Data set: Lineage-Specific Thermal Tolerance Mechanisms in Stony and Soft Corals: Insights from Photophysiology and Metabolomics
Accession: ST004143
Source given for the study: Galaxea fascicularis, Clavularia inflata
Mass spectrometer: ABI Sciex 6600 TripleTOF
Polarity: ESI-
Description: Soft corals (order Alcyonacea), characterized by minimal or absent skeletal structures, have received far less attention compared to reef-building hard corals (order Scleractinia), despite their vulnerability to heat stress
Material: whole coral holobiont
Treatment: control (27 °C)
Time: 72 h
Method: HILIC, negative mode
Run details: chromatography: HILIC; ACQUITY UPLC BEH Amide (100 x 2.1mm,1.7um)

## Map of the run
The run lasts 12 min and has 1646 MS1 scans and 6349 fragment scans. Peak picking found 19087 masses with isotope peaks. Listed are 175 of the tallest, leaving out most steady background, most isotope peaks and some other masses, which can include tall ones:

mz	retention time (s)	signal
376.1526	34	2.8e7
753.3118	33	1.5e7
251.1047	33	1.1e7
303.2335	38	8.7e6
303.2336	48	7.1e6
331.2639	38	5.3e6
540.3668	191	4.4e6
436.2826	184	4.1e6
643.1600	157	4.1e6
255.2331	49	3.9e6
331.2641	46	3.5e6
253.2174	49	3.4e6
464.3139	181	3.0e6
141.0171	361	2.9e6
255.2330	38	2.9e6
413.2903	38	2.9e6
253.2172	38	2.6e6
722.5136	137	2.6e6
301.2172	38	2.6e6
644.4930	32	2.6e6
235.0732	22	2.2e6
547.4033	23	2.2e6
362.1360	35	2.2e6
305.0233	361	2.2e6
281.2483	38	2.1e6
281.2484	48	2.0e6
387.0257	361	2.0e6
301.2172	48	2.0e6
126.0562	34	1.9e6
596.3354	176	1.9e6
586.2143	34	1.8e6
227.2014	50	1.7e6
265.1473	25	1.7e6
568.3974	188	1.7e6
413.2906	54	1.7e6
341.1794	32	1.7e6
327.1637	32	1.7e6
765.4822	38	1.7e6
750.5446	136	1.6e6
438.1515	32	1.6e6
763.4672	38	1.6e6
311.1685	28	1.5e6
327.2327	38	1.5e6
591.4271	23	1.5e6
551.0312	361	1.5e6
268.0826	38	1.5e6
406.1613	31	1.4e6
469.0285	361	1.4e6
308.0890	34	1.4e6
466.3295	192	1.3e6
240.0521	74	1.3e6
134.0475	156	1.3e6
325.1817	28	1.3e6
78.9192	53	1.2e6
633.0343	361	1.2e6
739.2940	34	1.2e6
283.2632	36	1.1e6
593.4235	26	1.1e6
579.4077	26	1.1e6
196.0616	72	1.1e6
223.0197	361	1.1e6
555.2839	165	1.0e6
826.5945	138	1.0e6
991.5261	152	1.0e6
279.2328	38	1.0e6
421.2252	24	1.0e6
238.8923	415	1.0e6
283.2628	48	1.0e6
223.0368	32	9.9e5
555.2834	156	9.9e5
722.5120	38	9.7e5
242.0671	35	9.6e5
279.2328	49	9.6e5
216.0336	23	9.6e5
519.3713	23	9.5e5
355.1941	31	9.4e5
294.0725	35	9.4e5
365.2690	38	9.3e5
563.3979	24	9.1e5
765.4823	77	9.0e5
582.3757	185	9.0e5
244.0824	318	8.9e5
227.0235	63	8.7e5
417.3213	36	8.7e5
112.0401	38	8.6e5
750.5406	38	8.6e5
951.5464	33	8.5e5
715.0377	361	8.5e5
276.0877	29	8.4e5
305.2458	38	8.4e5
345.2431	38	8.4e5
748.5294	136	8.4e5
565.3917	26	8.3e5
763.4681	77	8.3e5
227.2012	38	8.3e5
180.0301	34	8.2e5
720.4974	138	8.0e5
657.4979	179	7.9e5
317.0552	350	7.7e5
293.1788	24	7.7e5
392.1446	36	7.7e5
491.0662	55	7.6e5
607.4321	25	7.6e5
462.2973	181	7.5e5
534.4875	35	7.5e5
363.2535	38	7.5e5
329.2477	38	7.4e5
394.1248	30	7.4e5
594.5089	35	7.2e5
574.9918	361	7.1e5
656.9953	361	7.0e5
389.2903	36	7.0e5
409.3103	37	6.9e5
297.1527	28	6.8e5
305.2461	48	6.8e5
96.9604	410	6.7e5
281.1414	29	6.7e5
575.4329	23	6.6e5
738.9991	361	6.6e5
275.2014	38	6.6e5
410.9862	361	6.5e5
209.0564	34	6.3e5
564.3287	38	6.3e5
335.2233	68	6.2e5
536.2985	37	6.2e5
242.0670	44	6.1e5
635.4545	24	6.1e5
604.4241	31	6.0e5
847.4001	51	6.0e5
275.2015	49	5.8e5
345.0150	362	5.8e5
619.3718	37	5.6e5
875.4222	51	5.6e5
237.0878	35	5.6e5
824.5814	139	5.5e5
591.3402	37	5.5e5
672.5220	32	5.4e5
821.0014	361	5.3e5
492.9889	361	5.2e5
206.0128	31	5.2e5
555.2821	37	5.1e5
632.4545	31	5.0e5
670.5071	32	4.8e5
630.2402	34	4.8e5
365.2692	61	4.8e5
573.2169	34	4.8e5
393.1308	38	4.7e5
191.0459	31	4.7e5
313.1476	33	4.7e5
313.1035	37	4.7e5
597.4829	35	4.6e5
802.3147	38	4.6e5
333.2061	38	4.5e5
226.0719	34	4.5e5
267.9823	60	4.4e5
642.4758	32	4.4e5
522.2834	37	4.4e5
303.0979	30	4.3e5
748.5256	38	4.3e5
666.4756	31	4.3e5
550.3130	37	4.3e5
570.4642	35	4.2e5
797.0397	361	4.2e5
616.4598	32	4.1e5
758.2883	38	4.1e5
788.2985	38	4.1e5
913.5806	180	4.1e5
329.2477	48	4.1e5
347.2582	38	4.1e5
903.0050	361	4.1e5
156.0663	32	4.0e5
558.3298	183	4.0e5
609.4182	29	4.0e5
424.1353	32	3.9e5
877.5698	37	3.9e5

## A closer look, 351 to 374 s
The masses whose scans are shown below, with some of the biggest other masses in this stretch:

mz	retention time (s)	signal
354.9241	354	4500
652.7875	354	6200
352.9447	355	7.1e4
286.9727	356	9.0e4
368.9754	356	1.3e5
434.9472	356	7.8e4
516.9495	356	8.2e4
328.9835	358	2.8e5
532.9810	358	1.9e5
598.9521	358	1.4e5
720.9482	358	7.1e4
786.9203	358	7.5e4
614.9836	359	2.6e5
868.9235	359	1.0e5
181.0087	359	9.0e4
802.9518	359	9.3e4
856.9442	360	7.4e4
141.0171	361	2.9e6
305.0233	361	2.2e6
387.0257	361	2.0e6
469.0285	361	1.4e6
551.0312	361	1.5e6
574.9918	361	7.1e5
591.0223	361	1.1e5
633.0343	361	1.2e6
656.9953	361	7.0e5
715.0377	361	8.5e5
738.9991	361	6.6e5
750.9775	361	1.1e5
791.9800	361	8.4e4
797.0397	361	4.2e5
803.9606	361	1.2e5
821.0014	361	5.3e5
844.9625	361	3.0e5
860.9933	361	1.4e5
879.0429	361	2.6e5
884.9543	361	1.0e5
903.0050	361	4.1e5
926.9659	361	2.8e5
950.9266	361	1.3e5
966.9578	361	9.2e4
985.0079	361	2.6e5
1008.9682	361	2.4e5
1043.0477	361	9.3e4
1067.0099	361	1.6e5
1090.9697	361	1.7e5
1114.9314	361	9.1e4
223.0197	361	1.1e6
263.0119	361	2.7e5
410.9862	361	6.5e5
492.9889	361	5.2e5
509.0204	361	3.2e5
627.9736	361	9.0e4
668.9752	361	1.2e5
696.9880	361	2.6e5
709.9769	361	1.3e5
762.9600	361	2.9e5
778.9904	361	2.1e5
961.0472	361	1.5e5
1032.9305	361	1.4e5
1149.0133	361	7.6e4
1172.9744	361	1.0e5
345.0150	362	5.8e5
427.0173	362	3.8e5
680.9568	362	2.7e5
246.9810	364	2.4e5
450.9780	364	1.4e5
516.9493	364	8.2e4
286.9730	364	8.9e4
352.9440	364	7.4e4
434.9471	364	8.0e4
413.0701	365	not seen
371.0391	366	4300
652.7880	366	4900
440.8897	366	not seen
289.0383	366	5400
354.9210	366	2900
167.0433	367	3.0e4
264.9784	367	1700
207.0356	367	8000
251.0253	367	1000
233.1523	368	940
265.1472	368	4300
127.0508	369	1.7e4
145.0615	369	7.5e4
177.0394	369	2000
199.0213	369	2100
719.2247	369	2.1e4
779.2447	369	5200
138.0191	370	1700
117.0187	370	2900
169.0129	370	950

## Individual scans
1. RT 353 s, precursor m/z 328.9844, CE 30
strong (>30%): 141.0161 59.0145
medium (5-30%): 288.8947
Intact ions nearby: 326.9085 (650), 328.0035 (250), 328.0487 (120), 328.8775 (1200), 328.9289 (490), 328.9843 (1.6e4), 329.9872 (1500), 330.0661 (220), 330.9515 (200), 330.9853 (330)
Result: Low-mass fragments fit 59.0145 C2H3O2-. Candidate ion formulas, none certain: C7H10N2O9PS- 0.11.

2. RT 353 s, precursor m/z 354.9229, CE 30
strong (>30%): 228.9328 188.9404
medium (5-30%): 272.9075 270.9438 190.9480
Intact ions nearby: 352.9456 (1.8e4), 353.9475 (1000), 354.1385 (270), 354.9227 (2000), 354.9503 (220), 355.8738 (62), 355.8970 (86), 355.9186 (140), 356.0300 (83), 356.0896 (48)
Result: Reads as inorganic or metal-containing ion.

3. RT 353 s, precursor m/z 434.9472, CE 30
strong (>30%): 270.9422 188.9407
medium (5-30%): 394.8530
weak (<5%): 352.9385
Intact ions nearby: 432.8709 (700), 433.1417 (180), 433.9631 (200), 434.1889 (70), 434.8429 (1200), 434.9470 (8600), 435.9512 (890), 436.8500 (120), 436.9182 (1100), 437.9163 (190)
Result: Reads as inorganic or metal-containing ion.

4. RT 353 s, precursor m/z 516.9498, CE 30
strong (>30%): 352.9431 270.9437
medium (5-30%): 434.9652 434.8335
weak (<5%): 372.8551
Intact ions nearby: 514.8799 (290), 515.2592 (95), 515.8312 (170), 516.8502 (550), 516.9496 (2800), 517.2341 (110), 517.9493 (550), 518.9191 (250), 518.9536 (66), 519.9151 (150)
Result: Reads as inorganic or metal-containing ion.

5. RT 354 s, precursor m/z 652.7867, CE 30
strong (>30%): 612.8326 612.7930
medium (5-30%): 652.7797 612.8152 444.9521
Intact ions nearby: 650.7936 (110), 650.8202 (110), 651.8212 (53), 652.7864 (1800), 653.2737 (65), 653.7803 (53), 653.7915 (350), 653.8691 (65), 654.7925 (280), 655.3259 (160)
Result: Reads as inorganic or metal-containing ion. A better scan would help confirm this.

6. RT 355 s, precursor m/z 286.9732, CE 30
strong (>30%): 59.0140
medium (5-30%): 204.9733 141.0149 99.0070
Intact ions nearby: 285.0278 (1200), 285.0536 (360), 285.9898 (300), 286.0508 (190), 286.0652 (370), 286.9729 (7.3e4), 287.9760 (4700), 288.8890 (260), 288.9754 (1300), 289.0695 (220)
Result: The ion is best explained as C6H7BrF3N4O-.
Peaks: 99.0070: C2H2F3O- | 204.9733: C4H6BrN4O- (C2HF3 lost)

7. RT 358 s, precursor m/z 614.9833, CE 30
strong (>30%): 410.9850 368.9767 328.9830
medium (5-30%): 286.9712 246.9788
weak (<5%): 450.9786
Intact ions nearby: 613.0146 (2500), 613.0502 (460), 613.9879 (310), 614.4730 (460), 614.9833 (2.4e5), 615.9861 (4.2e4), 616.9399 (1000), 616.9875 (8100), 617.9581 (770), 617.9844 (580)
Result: Reads as inorganic or metal-containing ion.

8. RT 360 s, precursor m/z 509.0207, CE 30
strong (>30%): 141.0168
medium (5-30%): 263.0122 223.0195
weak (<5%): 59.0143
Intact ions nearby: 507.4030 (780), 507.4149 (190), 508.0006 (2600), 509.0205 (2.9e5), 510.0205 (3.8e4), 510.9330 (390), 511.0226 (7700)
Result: Probably not a sample metabolite as such: salt cluster ion, C12H19O13Na6-.

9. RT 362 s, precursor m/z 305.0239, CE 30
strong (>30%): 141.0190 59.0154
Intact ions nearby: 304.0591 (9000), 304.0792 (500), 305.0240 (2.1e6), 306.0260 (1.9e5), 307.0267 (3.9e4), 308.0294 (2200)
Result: Probably not a sample metabolite as such: salt cluster ion, C8H12O8Na3-.

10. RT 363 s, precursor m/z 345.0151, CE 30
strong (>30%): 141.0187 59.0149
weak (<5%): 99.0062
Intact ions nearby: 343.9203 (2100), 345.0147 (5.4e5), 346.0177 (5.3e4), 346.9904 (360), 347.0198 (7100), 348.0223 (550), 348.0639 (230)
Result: Probably not a sample metabolite as such: salt cluster ion, C8H13O9Na4-.

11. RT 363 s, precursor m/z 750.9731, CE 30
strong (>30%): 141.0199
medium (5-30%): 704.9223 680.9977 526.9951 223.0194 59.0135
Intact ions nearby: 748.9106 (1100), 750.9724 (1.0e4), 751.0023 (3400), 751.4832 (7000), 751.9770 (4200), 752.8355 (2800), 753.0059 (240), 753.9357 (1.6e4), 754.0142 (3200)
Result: Probably not a sample metabolite as such: salt cluster ion, C17H25O17F3Na5K2-.

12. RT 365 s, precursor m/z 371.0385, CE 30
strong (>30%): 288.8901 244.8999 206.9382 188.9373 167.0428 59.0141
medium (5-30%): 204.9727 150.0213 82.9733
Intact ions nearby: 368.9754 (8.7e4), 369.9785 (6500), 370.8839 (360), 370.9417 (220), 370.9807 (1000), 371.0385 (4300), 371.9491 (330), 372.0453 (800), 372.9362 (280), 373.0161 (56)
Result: Reads as inorganic or metal-containing ion.

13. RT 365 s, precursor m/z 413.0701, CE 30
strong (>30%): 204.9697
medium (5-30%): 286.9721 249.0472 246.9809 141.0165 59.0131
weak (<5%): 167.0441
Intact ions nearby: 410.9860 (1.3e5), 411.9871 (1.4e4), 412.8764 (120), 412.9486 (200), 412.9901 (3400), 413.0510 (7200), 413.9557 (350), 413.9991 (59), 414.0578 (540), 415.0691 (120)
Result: Low-mass fragments fit 59.0131 C2H3O2-. Candidate ion formulas, none certain: C11H18N4O11P- 0.13.

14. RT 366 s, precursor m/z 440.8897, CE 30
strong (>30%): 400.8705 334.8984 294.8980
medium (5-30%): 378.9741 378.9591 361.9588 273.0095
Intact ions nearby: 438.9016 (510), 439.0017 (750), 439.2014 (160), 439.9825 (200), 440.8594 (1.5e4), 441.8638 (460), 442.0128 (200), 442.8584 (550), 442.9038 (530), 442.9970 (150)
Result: Reads as inorganic or metal-containing ion.

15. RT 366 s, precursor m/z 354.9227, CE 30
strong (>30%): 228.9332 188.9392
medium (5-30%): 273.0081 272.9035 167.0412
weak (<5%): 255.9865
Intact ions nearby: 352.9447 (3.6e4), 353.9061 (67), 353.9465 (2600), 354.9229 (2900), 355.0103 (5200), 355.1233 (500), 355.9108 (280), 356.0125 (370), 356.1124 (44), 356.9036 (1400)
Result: Reads as inorganic or metal-containing ion. The spectrum may be mixed.

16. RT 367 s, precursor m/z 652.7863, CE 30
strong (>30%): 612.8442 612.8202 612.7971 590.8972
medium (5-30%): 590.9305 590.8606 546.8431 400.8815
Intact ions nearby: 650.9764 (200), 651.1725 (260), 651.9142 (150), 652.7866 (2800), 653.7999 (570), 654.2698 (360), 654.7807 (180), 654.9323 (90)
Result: Reads as inorganic or metal-containing ion. A better scan would help confirm this.

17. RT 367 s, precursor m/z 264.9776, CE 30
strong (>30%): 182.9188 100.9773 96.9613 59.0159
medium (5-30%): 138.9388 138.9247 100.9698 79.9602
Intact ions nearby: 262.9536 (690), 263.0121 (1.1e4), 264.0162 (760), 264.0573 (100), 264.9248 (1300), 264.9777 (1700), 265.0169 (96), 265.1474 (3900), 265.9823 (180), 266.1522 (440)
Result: Reads as inorganic or metal-containing ion. The spectrum may be mixed.

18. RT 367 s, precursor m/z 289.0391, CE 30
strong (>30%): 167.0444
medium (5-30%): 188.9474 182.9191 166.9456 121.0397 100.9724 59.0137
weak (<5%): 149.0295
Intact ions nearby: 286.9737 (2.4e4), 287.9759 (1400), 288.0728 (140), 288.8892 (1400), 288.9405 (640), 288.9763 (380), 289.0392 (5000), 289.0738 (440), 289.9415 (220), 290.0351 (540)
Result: Reads as inorganic or metal-containing ion. A better scan would help confirm this.

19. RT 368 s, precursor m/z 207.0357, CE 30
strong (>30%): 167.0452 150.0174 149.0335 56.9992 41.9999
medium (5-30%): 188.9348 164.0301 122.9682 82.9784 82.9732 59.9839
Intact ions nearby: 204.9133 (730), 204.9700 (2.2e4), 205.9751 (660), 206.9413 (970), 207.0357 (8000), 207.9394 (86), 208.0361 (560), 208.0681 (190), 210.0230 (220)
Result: Neutral losses: HNCO to 164.0301. Low-mass fragments fit 56.9992 C2HO2-.

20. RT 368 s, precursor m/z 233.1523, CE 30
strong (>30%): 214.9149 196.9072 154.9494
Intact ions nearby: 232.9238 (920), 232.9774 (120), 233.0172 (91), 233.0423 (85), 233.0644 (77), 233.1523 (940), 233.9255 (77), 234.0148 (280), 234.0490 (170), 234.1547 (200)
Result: Reads as inorganic or metal-containing ion. The spectrum may be mixed.

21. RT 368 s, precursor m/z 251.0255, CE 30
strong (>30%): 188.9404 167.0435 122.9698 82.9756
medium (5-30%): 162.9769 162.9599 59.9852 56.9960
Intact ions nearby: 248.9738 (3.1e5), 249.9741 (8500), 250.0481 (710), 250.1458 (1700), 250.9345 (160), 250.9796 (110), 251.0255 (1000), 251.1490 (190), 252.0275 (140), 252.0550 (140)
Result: Reads as inorganic or metal-containing ion.

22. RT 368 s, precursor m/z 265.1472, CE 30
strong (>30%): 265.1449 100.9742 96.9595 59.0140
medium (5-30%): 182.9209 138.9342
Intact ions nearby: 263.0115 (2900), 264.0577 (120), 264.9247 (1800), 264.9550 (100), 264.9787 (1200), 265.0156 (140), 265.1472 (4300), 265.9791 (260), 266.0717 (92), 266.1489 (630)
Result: Tentative composition C12H25O4S-.
Peaks: 59.0140: C2H3O2- | 96.9595: HO4S- | 265.1449: C12H25O4S- precursor

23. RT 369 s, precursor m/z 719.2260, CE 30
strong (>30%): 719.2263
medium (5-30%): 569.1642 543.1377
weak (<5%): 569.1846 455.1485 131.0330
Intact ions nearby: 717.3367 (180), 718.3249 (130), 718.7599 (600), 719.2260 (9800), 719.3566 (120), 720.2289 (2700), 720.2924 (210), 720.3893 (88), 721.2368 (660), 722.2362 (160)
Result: Tentative composition C27H43O22-. A better scan would help confirm this.

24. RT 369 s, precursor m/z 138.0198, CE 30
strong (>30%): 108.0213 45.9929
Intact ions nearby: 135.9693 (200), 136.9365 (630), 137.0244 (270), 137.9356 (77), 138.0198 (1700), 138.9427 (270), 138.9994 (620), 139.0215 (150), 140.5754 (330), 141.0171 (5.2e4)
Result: Composition C6H4NO3-; not identified further. A better scan would help confirm this.

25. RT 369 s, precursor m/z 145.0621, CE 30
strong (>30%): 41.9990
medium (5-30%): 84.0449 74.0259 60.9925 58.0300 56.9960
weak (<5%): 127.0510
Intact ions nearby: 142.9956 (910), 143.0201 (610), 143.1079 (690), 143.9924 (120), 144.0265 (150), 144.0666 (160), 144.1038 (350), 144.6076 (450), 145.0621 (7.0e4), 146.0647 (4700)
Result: C5H10N2O3, [M-H]-: Glutamine or an isomer (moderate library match). NC(=O)CCC(N)C(=O)O. Belongs to Organic acids and derivatives / Carboxylic acids and derivatives.
Peaks: 41.9990: CNO- | 58.0300: C2H4NO- (C3H5NO2 lost) | 74.0259: C2H4NO2- (C3H5NO lost) | 84.0449: C4H6NO- (CH3NO2 lost) | 127.0510: C5H7N2O2- (H2O lost)

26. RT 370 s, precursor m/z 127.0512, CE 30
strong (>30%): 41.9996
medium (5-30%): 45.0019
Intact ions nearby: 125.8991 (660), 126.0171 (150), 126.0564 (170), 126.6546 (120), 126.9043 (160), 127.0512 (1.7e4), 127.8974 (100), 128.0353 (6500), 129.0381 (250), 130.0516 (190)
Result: C5H7N2O2-; most likely C5H8N2O2 as [M-H]-. No structure assigned. A better scan would help confirm this.
Peaks: 41.9996: CNO- (C4H7NO lost)
Possible structures for C5H8N2O2 [M-H]- (probability): 12% 5,6-dihydro thymine, CC1CNC(=O)NC1=O | 7% 5,5-Dimethylhydantoin, CC1(C)NC(=O)NC1=O | 81% something else

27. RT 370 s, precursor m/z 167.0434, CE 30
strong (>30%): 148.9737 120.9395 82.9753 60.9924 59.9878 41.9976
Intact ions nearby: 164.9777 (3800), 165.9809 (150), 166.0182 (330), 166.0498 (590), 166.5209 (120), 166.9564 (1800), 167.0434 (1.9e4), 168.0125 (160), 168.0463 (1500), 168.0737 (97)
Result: Elutes with scan 25, and together they fit one molecule, C5H10N2O3, as [M-H]- there and [M+Na-2H]- here. So this ion is probably C5H8N2NaO3-.

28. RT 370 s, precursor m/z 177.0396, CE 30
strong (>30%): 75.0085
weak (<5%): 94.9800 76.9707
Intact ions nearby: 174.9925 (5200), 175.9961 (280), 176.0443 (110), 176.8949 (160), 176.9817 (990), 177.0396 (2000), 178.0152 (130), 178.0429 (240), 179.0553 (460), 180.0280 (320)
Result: Tentatively Succinic acid, O=C(O)CCC(=O)O (C4H6O4, [M+CH3COO]-). This ion alone may not settle the call.
Peaks: 75.0085: C2H3O3-

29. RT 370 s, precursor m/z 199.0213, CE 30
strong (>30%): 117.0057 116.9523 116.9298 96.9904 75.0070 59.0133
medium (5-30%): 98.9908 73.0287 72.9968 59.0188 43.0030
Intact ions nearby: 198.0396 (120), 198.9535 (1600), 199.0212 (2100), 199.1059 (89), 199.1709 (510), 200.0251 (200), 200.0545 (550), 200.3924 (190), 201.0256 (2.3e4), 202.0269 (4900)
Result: Comes out with scan 28, and the two masses fit one molecule, C4H6O4, as [M+CH3COO]- there and [M-H+CH3COONa]- here. Going by this scan only: Low-mass fragments fit 73.0287 C3H5O2-, 59.0133 C2H3O2-. The spectrum may be mixed.

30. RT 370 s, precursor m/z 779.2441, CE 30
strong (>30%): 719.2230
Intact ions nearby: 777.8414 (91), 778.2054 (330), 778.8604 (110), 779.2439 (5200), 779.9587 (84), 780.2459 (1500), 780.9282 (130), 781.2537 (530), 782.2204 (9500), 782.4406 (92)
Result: Tentative composition C29H47O24-. This ion alone may not settle the call.
Peaks: 719.2230: C27H43O22- (C2H4O2 lost)

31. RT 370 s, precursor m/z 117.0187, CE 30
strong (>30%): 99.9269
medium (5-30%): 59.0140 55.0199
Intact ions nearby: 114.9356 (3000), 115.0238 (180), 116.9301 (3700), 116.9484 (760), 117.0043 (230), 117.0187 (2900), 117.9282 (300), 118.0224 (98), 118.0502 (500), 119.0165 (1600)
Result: Appears at about the same time as scan 28, and together they fit one molecule, C4H6O4, as [M+CH3COO]- there and [M-H]- here. The ion is then C4H5O4-.

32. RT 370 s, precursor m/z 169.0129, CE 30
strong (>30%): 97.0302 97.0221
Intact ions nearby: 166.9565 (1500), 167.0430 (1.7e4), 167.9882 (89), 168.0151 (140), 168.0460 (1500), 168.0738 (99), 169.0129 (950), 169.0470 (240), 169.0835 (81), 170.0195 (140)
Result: Tentative composition C5H6NaO5-. This ion alone may not settle the call.

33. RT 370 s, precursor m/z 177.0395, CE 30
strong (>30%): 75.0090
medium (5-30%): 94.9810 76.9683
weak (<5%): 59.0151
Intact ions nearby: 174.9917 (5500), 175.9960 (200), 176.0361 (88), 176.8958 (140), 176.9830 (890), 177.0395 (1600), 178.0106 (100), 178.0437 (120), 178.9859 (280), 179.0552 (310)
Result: Tentative composition C6H9O6-. This ion alone may not settle the call.
Peaks: 59.0151: C2H3O2- | 75.0090: C2H3O3-

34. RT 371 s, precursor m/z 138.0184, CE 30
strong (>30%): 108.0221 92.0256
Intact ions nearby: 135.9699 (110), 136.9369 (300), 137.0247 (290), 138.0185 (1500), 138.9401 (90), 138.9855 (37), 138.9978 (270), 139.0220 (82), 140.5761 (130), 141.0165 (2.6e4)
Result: C6H4NO3-; most likely C6H5NO3 as [M-H]-. No structure assigned.

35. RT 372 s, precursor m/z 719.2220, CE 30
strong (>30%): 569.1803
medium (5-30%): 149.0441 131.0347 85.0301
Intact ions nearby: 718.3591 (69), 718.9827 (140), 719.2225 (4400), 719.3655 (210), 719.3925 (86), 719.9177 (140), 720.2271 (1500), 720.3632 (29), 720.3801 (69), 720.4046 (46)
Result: Tentative composition C27H43O22-. A better scan would help confirm this.

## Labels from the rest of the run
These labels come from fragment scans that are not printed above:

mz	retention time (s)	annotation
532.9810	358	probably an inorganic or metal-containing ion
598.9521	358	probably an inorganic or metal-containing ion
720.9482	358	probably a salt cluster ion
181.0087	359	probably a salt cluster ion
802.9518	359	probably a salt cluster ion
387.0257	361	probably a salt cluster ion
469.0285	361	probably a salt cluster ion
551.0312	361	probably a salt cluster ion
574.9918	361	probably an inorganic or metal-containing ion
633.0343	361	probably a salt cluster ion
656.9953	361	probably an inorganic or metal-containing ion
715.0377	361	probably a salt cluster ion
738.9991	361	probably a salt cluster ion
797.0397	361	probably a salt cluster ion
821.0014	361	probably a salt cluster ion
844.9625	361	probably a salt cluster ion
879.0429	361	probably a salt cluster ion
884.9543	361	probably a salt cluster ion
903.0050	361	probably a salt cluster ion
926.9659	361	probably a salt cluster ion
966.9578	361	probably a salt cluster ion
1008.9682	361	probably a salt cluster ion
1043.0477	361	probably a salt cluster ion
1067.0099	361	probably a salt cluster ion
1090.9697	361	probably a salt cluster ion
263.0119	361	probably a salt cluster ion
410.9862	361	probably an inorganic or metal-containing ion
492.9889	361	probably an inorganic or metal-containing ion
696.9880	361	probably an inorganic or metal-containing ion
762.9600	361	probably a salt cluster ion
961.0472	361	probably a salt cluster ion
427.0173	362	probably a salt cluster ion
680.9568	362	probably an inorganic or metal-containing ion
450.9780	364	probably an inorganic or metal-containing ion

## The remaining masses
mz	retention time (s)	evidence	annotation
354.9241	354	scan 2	probably an inorganic or metal-containing ion
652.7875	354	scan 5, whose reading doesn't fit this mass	unknown
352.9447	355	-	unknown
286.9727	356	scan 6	C6H7BrF3N4O-
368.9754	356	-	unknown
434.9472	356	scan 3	probably an inorganic or metal-containing ion
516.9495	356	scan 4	probably an inorganic or metal-containing ion
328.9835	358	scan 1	unknown
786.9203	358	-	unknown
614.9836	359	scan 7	probably an inorganic or metal-containing ion
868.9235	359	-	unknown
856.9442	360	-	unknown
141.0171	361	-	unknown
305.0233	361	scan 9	probably a salt cluster ion
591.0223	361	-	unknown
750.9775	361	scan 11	probably a salt cluster ion
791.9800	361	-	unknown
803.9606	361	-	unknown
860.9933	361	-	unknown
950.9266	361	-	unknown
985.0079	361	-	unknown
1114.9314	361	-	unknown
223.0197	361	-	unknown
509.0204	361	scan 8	probably a salt cluster ion
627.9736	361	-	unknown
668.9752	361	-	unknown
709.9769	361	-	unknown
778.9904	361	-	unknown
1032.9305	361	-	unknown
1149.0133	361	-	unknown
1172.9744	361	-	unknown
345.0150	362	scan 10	probably a salt cluster ion
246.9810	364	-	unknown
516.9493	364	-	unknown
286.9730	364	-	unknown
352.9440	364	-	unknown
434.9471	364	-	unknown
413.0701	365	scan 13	unknown
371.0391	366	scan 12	probably an inorganic or metal-containing ion
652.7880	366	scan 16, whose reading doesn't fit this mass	unknown
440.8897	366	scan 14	probably an inorganic or metal-containing ion (not in the survey scan, so doubtful)
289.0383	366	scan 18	probably an inorganic or metal-containing ion
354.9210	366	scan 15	probably an inorganic or metal-containing ion
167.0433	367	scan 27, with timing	probably [M+Na-2H]- of the molecule that gives 145.0615 (tentatively Glutamine or an isomer)
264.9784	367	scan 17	probably an inorganic or metal-containing ion
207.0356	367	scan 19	unknown
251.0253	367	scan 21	probably an inorganic or metal-containing ion
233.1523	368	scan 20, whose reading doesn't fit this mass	unknown
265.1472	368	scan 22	tentatively C12H25O4S-
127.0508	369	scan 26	probably C5H8N2O2 [M-H]-
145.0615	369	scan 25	tentatively Glutamine or an isomer, C5H10N2O3 [M-H]-
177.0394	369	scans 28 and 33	tentatively Succinic acid, C4H6O4 [M+CH3COO]-
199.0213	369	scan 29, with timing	probably [M-H+CH3COONa]- of the molecule that gives 177.0394 (tentatively Succinic acid)
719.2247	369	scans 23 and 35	tentatively C27H43O22-
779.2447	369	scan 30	tentatively C29H47O24-
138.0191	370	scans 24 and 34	probably C6H5NO3 [M-H]-
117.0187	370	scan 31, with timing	probably [M-H]- of the molecule that gives 177.0394 (tentatively Succinic acid)
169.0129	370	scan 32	tentatively C5H6NaO5-

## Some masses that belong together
- At 369 s, 2 masses probably come from one molecule, tentatively Glutamine or an isomer (C5H10N2O3): 145.0615 [M-H]- and 167.0433 [M+Na-2H]-.
- At 369 s, 3 masses probably come from one molecule, tentatively Succinic acid (C4H6O4): 177.0394 [M+CH3COO]-, 117.0187 [M-H]- and 199.0213 [M-H+CH3COONa]-.